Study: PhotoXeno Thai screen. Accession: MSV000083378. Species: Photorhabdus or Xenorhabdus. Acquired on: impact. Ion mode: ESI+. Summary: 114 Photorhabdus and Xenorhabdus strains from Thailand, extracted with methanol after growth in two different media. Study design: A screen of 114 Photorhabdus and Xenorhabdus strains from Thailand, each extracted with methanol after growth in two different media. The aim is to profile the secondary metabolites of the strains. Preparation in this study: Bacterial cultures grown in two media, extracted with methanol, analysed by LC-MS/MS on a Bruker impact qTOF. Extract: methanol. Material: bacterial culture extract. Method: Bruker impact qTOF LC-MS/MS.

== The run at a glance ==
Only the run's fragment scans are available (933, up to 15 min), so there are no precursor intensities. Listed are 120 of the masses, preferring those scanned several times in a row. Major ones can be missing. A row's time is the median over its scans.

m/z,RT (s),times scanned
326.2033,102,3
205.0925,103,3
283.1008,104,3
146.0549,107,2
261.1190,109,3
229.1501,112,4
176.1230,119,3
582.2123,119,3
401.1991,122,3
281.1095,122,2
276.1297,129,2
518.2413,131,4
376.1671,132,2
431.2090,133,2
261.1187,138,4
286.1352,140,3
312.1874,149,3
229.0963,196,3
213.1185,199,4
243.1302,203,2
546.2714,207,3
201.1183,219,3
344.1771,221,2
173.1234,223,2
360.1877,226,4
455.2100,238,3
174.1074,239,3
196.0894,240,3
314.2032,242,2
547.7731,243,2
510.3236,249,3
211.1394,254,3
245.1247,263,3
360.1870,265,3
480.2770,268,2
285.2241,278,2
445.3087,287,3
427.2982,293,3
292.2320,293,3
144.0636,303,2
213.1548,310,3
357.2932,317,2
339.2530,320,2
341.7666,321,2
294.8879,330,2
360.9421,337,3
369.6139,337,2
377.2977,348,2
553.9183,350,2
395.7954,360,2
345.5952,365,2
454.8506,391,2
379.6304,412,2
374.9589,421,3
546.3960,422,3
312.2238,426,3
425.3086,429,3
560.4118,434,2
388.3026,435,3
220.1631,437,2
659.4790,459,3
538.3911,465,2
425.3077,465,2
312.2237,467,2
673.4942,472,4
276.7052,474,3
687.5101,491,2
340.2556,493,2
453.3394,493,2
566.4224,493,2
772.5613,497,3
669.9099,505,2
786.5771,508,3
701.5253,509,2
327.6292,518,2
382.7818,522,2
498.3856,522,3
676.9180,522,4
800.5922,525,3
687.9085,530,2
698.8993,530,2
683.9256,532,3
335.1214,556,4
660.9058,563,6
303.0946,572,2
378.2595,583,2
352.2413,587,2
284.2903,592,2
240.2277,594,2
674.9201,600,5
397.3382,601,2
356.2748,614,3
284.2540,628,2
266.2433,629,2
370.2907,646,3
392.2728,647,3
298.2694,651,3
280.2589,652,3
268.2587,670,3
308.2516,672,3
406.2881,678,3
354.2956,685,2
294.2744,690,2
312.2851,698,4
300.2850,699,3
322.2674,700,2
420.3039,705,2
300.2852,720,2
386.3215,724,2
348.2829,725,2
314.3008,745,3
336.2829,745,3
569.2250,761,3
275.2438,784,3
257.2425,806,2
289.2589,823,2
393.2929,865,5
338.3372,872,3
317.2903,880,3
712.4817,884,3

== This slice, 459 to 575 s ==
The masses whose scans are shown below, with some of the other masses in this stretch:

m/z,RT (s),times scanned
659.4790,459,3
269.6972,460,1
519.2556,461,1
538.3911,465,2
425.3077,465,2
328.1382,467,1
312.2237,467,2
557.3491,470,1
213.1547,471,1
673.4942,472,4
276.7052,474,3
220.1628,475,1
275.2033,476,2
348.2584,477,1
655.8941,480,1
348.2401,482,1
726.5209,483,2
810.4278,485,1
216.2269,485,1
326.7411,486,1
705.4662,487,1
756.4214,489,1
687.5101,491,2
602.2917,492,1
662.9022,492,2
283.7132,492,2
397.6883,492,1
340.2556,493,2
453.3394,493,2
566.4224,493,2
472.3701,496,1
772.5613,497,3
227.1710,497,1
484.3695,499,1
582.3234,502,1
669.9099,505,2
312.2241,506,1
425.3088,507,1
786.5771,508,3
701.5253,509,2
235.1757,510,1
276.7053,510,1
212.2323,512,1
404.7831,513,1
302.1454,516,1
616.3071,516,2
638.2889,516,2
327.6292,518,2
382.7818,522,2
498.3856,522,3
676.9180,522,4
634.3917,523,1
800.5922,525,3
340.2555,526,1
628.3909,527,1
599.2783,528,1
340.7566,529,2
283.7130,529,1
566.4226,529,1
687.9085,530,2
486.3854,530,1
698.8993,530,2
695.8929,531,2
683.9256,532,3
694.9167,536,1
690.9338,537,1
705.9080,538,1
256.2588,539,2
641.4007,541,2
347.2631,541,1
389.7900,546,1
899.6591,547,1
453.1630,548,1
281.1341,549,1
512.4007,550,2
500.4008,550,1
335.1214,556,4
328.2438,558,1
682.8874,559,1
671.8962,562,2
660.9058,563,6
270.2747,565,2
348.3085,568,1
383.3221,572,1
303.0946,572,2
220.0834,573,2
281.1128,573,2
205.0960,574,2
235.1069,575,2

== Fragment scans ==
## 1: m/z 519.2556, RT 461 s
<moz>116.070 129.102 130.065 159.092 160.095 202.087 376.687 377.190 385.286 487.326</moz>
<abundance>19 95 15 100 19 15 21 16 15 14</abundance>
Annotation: By mass alone: 116.070 C5H10NO2+. No formula scored well. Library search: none.

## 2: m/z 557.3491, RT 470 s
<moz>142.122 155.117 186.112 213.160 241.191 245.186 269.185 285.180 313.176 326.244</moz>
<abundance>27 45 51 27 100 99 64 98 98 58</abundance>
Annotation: Ion C27H49N4O8+, likely [M+H]+ of C27H48N4O8; structure open. Estimated probability 0.77.
Assigned peaks:
- 326.244 = C17H32N3O3+
- 313.176 = C15H25N2O5+
- 269.185 = C14H25N2O3+
- 213.160 = C11H21N2O2+
- 186.112 = C9H16NO3+
- 155.117 = C8H15N2O+
- 142.122 = C8H16NO+

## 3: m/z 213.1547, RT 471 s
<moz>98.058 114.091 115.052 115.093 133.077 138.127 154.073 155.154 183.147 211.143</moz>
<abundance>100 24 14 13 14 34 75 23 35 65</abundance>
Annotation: By mass alone: 138.127 C9H16N+. No formula scored well. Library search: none.

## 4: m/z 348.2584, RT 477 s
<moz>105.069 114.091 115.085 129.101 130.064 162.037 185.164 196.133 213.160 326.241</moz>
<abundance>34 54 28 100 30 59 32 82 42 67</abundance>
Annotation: By mass alone: 115.085 C5H11N2O+. No formula scored well. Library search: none.

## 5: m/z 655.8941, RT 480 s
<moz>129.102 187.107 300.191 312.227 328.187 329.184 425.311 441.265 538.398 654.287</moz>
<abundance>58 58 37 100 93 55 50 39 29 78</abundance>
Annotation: No formula scored well. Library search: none.

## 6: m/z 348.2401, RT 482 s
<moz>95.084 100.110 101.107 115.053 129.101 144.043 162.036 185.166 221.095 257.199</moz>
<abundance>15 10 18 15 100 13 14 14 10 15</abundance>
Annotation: By mass alone: 101.107 C5H13N2+, 100.110 C6H14N+. No formula scored well. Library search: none.

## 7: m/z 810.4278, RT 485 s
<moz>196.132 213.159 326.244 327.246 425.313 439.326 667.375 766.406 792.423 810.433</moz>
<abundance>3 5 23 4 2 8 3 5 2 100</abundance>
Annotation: Best ion formula, uncertain: C39H61N7NaO10+. This ion alone may not settle the call. Estimated probability 0.69.
Assigned peaks:
- 810.433 = C39H61N7NaO10+ (precursor)
- 792.423 = C39H59N7NaO9+ (H2O lost)

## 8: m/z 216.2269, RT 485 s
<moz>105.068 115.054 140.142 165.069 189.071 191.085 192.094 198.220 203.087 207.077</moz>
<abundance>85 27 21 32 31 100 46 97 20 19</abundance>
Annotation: No formula scored well. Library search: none.

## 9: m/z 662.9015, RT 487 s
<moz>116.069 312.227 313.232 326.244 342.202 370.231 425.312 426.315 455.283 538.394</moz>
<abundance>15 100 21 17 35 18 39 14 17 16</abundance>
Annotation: By mass alone: 116.069 C5H10NO2+. No formula scored well. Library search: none.

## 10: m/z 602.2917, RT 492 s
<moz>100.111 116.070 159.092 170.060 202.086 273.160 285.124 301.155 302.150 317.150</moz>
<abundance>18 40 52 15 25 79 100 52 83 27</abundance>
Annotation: Ion C33H40N5O6+, likely [M+H]+ of C33H39N5O6; structure open. Estimated probability 0.82.
Assigned peaks:
- 202.086 = C12H12NO2+
- 170.060 = C11H8NO+
- 159.092 = C10H11N2+
- 116.070 = C5H10NO2+
- 100.111 = C6H14N+

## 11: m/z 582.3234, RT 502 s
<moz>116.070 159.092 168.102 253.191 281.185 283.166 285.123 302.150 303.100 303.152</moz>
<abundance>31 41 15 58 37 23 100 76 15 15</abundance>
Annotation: By mass alone: 116.070 C5H10NO2+. No formula scored well. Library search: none.

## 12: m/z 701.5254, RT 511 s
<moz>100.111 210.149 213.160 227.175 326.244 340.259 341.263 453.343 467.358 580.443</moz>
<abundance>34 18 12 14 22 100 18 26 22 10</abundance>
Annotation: Likely Rhabdopeptide 700.5, CNC(C(=O)N(C)C(CC(C)C)C(=O)N(C)C(C(=O)N(C)C(C(=O)N(C)C(C(=O)NCCc1ccccc1)C(C)C)C(C)C)C(C)C)C(C)C or a close isomer (C39H68N6O5, [M+H]+). Estimated probability 0.72.
Assigned peaks:
- 227.175 = C12H23N2O2+
- 213.160 = C11H21N2O2+
- 210.149 = C12H20NO2+
- 100.111 = C6H14N+

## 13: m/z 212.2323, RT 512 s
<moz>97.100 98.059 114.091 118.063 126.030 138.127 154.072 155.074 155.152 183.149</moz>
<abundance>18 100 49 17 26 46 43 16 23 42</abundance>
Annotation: No formula scored well. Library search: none.

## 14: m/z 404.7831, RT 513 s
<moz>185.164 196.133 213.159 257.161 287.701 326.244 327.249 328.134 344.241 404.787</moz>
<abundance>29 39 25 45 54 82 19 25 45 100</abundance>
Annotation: No formula scored well. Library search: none.

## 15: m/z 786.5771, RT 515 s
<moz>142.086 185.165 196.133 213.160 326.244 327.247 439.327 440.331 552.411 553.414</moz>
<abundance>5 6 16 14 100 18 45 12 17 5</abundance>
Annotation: Tentatively CNC(C(=O)NC(C(=O)N(C)C(C(=O)N(C)C(C(=O)N(C)C(C(=O)N(C)C(C(=O)NCCc1ccccc1)C(C)C)C(C)C)C(C)C)C(C)C)C(C)C)C(C)C or a related isomer (C43H75N7O6, [M+H]+). Estimated probability 0.51.
Assigned peaks:
- 213.160 = C11H21N2O2+
- 196.133 = C11H18NO2+
- 185.165 = C10H21N2O+
- 142.086 = C7H12NO2+
Possible structures for C43H75N7O6 [M+H]+ (probability):
- CNC(C(=O)NC(C(=O)N(C)C(C(=O)N(C)C(C(=O)N(C)C(C(=O)N(C)C(C(=O)NCCc1ccccc1)C(C)C)C(C)C)C(C)C)C(C)C)C(C)C)C(C)C: 0.33
- CC(C)C(N)C(=O)N(C)C(C(=O)N(C)C(C(=O)N(C)C(C(=O)N(C)C(C(=O)N(C)C(C(=O)NCCc1ccccc1)C(C)C)C(C)C)C(C)C)C(C)C)C(C)C (in silico): 0.04
- something else: 0.63

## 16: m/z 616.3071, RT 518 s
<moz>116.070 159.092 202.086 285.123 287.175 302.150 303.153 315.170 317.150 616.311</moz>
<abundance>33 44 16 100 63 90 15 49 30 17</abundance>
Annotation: Ion C34H42N5O6+, likely [M+H]+ of C34H41N5O6; structure open. Estimated probability 0.83. Class: Peptidomimetics.
Assigned peaks:
- 616.311 = C34H42N5O6+ (precursor)
- 202.086 = C12H12NO2+
- 159.092 = C10H11N2+
- 116.070 = C5H10NO2+

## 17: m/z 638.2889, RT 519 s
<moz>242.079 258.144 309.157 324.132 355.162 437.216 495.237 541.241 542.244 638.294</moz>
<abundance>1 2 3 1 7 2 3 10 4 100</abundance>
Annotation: Elutes with scan 16, and together they fit one molecule, C34H41N5O6, as [M+H]+ there and [M+Na]+ here. So this ion is probably C34H41N5NaO6+.

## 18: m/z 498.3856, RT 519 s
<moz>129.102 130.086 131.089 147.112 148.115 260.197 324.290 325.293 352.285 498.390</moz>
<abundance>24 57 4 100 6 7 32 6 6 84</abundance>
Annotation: Ion C27H52N3O5+, likely [M+H]+ of C27H51N3O5; structure open. Estimated probability 0.81.
Assigned peaks:
- 498.390 = C27H52N3O5+ (precursor)
- 324.290 = C20H38NO2+
- 147.112 = C6H15N2O2+
- 130.086 = C6H12NO2+

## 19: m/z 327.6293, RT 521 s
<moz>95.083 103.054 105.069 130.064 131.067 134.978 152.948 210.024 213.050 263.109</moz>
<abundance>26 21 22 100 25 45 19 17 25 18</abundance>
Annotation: No formula scored well. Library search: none.

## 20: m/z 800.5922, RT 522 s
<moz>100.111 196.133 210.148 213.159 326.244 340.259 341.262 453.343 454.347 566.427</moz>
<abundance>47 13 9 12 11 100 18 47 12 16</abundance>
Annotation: Ion C44H78N7O6+, likely [M+H]+ of C44H77N7O6; structure open. Estimated probability 0.76.
Assigned peaks:
- 213.159 = C11H21N2O2+
- 210.148 = C12H20NO2+
- 196.133 = C11H18NO2+
- 100.111 = C6H14N+
Possible structures for C44H77N7O6 [M+H]+ (probability):
- Rhabdopeptide 5, CNC(CC(C)C)C(=O)N(C)C(C(=O)NC(C(=O)N(C)C(C(=O)N(C)C(C(=O)N(C)C(C(=O)NCCc1ccccc1)C(C)C)C(C)C)C(C)C)C(C)C)C(C)C: 0.15
- CNC(CC(C)C)C(=O)NC(C(=O)N(C)C(C(=O)N(C)C(C(=O)N(C)C(C(=O)N(C)C(C(=O)NCCc1ccccc1)C(C)C)C(C)C)C(C)C)C(C)C)C(C)C: 0.05
- CC(C)C(NC(=O)C(C(C)C)N(C)C)C(=O)N(C)C(C(=O)N(C)C(C(=O)N(C)C(C(=O)N(C)C(C(=O)NCCc1ccccc1)C(C)C)C(C)C)C(C)C)C(C)C (in silico): 0.05
- something else: 0.75

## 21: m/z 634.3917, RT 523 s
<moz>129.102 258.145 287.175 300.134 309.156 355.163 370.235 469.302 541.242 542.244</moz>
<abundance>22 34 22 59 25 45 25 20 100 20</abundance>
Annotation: No formula scored well. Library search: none.

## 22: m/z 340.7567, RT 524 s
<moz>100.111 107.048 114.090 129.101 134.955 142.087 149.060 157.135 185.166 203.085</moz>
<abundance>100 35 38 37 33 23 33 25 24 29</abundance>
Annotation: By mass alone: 100.111 C6H14N+. No formula scored well. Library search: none.

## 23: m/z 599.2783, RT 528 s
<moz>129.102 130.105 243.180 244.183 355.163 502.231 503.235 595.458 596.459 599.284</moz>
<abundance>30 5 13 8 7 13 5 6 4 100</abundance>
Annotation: No formula scored well. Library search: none.

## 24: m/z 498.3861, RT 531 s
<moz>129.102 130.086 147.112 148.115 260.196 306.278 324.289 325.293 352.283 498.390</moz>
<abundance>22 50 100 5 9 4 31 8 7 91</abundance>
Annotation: Ion C27H52N3O5+, likely [M+H]+ of C27H51N3O5; structure open. Estimated probability 0.81.
Assigned peaks:
- 498.390 = C27H52N3O5+ (precursor)
- 352.283 = C21H38NO3+
- 324.289 = C20H38NO2+
- 260.196 = C12H26N3O3+
- 147.112 = C6H15N2O2+
- 130.086 = C6H12NO2+

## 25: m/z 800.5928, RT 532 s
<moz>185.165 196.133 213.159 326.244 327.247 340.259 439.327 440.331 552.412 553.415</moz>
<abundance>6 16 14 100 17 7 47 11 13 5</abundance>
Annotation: Ion C44H78N7O6+, likely [M+H]+ of C44H77N7O6; structure open. Estimated probability 0.78.
Assigned peaks:
- 213.159 = C11H21N2O2+
- 196.133 = C11H18NO2+
- 185.165 = C10H21N2O+
Possible structures for C44H77N7O6 [M+H]+ (probability):
- CNC(C(=O)NC(C(=O)N(C)C(C(=O)N(C)C(C(=O)N(C)C(C(=O)N(C)C(CC(C)C)C(=O)NCCc1ccccc1)C(C)C)C(C)C)C(C)C)C(C)C)C(C)C (in silico): 0.12
- Rhabdopeptide 5, CNC(CC(C)C)C(=O)N(C)C(C(=O)NC(C(=O)N(C)C(C(=O)N(C)C(C(=O)N(C)C(C(=O)NCCc1ccccc1)C(C)C)C(C)C)C(C)C)C(C)C)C(C)C: 0.06
- something else: 0.82

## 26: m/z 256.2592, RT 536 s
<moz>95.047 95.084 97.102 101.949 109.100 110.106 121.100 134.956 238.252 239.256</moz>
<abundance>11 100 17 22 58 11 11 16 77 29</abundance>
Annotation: Best ion formula, uncertain: C16H34NO+. This ion alone may not settle the call. Estimated probability 0.60.
Assigned peaks:
- 238.252 = C16H32N+ (H2O lost)
- 121.100 = C9H13+
- 109.100 = C8H13+
- 97.102 = C7H13+
- 95.084 = C7H11+

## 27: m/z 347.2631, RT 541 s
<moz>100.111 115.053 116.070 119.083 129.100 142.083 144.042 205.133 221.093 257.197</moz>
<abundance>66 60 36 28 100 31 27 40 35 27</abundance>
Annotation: By mass alone: 116.070 C5H10NO2+, 100.111 C6H14N+. No formula scored well. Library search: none.

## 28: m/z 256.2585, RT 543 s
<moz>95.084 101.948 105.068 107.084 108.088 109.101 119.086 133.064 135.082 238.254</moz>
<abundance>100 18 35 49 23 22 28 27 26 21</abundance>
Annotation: No formula scored well. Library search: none.

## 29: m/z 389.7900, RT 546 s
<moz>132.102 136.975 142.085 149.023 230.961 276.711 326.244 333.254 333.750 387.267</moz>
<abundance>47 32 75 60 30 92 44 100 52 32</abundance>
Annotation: No formula scored well. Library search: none.

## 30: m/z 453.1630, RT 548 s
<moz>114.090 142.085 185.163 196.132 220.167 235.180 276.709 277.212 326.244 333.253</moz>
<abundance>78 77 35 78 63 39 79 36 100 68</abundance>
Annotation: No formula scored well. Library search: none.

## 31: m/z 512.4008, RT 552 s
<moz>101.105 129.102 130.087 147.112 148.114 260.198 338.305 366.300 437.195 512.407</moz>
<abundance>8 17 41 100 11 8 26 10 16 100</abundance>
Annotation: Ion C28H54N3O5+, likely [M+H]+ of C28H53N3O5; structure open. Estimated probability 0.77.
Assigned peaks:
- 512.407 = C28H54N3O5+ (precursor)
- 366.300 = C22H40NO3+
- 338.305 = C21H40NO2+
- 147.112 = C6H15N2O2+
- 130.087 = C6H12NO2+
- 101.105 = C5H13N2+

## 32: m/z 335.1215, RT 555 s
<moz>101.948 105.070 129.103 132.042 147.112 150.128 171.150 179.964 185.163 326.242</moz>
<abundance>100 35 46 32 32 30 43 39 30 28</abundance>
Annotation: Precursor loses C8H13NO5 to 132.042. By mass alone: 150.128 C10H16N+. No formula scored well. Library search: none.

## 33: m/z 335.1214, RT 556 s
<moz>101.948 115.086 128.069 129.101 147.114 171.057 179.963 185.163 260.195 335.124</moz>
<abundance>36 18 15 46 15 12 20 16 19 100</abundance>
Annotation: Best ion formula, uncertain: C16H19N2O6+. This scan alone may not settle the call.

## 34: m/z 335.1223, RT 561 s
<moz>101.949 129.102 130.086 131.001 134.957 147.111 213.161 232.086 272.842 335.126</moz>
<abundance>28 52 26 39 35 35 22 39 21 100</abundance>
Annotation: Best ion formula, uncertain: C16H19N2O6+. This scan alone may not settle the call.

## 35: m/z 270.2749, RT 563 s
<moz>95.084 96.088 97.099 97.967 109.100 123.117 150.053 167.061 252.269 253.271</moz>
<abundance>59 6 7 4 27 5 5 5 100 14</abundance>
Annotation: Best ion formula, uncertain: C17H36NO+. This scan alone may not settle the call. Estimated probability 0.77.
Assigned peaks:
- 252.269 = C17H34N+ (H2O lost)
- 123.117 = C9H15+
- 109.100 = C8H13+
- 97.099 = C7H13+
- 95.084 = C7H11+

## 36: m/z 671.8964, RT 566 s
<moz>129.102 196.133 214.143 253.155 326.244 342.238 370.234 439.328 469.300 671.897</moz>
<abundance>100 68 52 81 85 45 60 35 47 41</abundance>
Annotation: No formula scored well. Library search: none.

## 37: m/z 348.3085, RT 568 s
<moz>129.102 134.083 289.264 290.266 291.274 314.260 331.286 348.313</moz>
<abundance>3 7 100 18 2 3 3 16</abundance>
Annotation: No formula scored well. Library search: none.

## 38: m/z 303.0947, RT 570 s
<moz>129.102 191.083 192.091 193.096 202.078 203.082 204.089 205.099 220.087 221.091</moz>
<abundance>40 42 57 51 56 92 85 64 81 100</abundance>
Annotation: No formula scored well. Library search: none.

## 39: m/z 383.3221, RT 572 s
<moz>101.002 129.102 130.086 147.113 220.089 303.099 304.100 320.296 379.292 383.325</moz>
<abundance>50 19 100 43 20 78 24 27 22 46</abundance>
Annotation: A weak lead: FA 16:1 amide of lysine, C22H42N2O3, [M+H]+. Estimated probability 0.53.
Assigned peaks:
- 383.325 = C22H43N2O3+ (precursor)
- 320.296 = C21H38NO+ (CH5NO2 lost)
- 147.113 = C6H15N2O2+
- 130.086 = C6H12NO2+

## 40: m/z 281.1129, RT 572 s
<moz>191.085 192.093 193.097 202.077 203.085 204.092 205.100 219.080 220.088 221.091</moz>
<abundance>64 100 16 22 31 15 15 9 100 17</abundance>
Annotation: [M+H]+ of C18H16O3, probably xenofuranone, COC1=C(c2ccccc2)C(Cc2ccccc2)OC1=O. This scan alone may not settle the call. Estimated probability 0.71.
Assigned peaks:
- 219.080 = C16H11O+ (C2H6O2 lost)
- 205.100 = C16H13+ (C2H4O3 lost)
- 203.085 = C16H11+ (C2H6O3 lost)
- 191.085 = C15H11+ (C3H6O3 lost)
Possible structures for C18H16O3 [M+H]+ (probability):
- xenofuranone, COC1=C(c2ccccc2)C(Cc2ccccc2)OC1=O: 0.71
- 2-methoxy-5,5-diphenylpenta-2,4-dienoic acid, COC(=CC=C(c1ccccc1)c1ccccc1)C(=O)O: 0.03
- something else: 0.26

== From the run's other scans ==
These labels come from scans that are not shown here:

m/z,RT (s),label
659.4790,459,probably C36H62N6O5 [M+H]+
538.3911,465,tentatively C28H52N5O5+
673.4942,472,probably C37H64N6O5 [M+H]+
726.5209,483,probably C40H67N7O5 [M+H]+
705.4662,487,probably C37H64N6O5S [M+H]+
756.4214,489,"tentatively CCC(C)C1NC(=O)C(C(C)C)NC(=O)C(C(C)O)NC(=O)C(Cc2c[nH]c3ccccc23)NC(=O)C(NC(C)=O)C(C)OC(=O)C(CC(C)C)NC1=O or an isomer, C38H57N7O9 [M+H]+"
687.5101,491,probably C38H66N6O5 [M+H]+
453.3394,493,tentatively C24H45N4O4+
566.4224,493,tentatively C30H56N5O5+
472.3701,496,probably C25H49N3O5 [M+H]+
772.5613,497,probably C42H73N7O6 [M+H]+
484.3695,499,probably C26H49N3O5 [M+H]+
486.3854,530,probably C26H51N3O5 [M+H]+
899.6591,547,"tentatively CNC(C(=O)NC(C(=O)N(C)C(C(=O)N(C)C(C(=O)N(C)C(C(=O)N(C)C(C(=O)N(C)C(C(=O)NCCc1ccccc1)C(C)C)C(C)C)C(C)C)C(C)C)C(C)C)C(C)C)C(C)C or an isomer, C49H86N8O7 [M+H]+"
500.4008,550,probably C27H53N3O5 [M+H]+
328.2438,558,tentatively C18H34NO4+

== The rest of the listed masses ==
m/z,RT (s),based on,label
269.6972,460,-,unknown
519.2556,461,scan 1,unknown
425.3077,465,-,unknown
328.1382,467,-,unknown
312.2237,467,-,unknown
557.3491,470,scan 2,probably C27H48N4O8 [M+H]+
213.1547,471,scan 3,unknown
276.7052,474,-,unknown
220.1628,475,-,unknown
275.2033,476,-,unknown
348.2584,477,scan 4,unknown
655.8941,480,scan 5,unknown
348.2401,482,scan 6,unknown
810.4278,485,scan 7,tentatively C39H61N7NaO10+
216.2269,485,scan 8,unknown
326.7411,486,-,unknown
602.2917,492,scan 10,probably C33H39N5O6 [M+H]+
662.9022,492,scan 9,unknown
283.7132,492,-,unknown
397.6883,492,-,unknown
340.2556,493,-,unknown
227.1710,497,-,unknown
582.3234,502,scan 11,unknown
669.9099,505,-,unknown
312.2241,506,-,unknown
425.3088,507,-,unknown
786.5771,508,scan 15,"tentatively CNC(C(=O)NC(C(=O)N(C)C(C(=O)N(C)C(C(=O)N(C)C(C(=O)N(C)C(C(=O)NCCc1ccccc1)C(C)C)C(C)C)C(C)C)C(C)C)C(C)C)C(C)C or an isomer, C43H75N7O6 [M+H]+"
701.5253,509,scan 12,"likely Rhabdopeptide 700.5 or an isomer, C39H68N6O5 [M+H]+"
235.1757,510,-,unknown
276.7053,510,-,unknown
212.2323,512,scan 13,unknown
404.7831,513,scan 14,unknown
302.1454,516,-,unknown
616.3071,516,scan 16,probably C34H41N5O6 [M+H]+
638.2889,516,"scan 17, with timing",probably [M+Na]+ of the molecule that gives 616.3071 (C34H41N5O6)
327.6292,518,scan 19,unknown
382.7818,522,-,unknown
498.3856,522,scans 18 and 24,probably C27H51N3O5 [M+H]+
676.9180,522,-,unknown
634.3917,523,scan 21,unknown
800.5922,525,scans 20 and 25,probably C44H77N7O6 [M+H]+
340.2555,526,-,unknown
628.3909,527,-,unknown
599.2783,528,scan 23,unknown
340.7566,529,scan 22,unknown
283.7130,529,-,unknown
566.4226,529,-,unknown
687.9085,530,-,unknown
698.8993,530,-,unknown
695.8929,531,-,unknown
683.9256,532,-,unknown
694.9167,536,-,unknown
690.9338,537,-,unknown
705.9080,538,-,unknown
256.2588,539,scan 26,tentatively C16H34NO+
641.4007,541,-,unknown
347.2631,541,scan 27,unknown
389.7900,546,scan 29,unknown
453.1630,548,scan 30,unknown
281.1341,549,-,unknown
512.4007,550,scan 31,probably C28H53N3O5 [M+H]+
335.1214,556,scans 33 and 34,tentatively C16H19N2O6+
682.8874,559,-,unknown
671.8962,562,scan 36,unknown
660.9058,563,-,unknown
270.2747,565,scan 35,tentatively C17H36NO+
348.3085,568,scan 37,unknown
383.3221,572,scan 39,"tentatively FA 16:1 amide of lysine, C22H42N2O3 [M+H]+"
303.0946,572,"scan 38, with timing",probably [M+Na]+ of the molecule that gives 281.1128 (likely xenofuranone)
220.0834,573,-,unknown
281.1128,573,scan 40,"likely xenofuranone, C18H16O3 [M+H]+"
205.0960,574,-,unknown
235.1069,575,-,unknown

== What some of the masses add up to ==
- At 516 s, 2 masses probably come from one molecule, C34H41N5O6: 616.3071 [M+H]+ and 638.2889 [M+Na]+.
- At 573 s, 2 masses probably come from one molecule, likely xenofuranone (C18H16O3): 281.1128 [M+H]+ and 303.0946 [M+Na]+.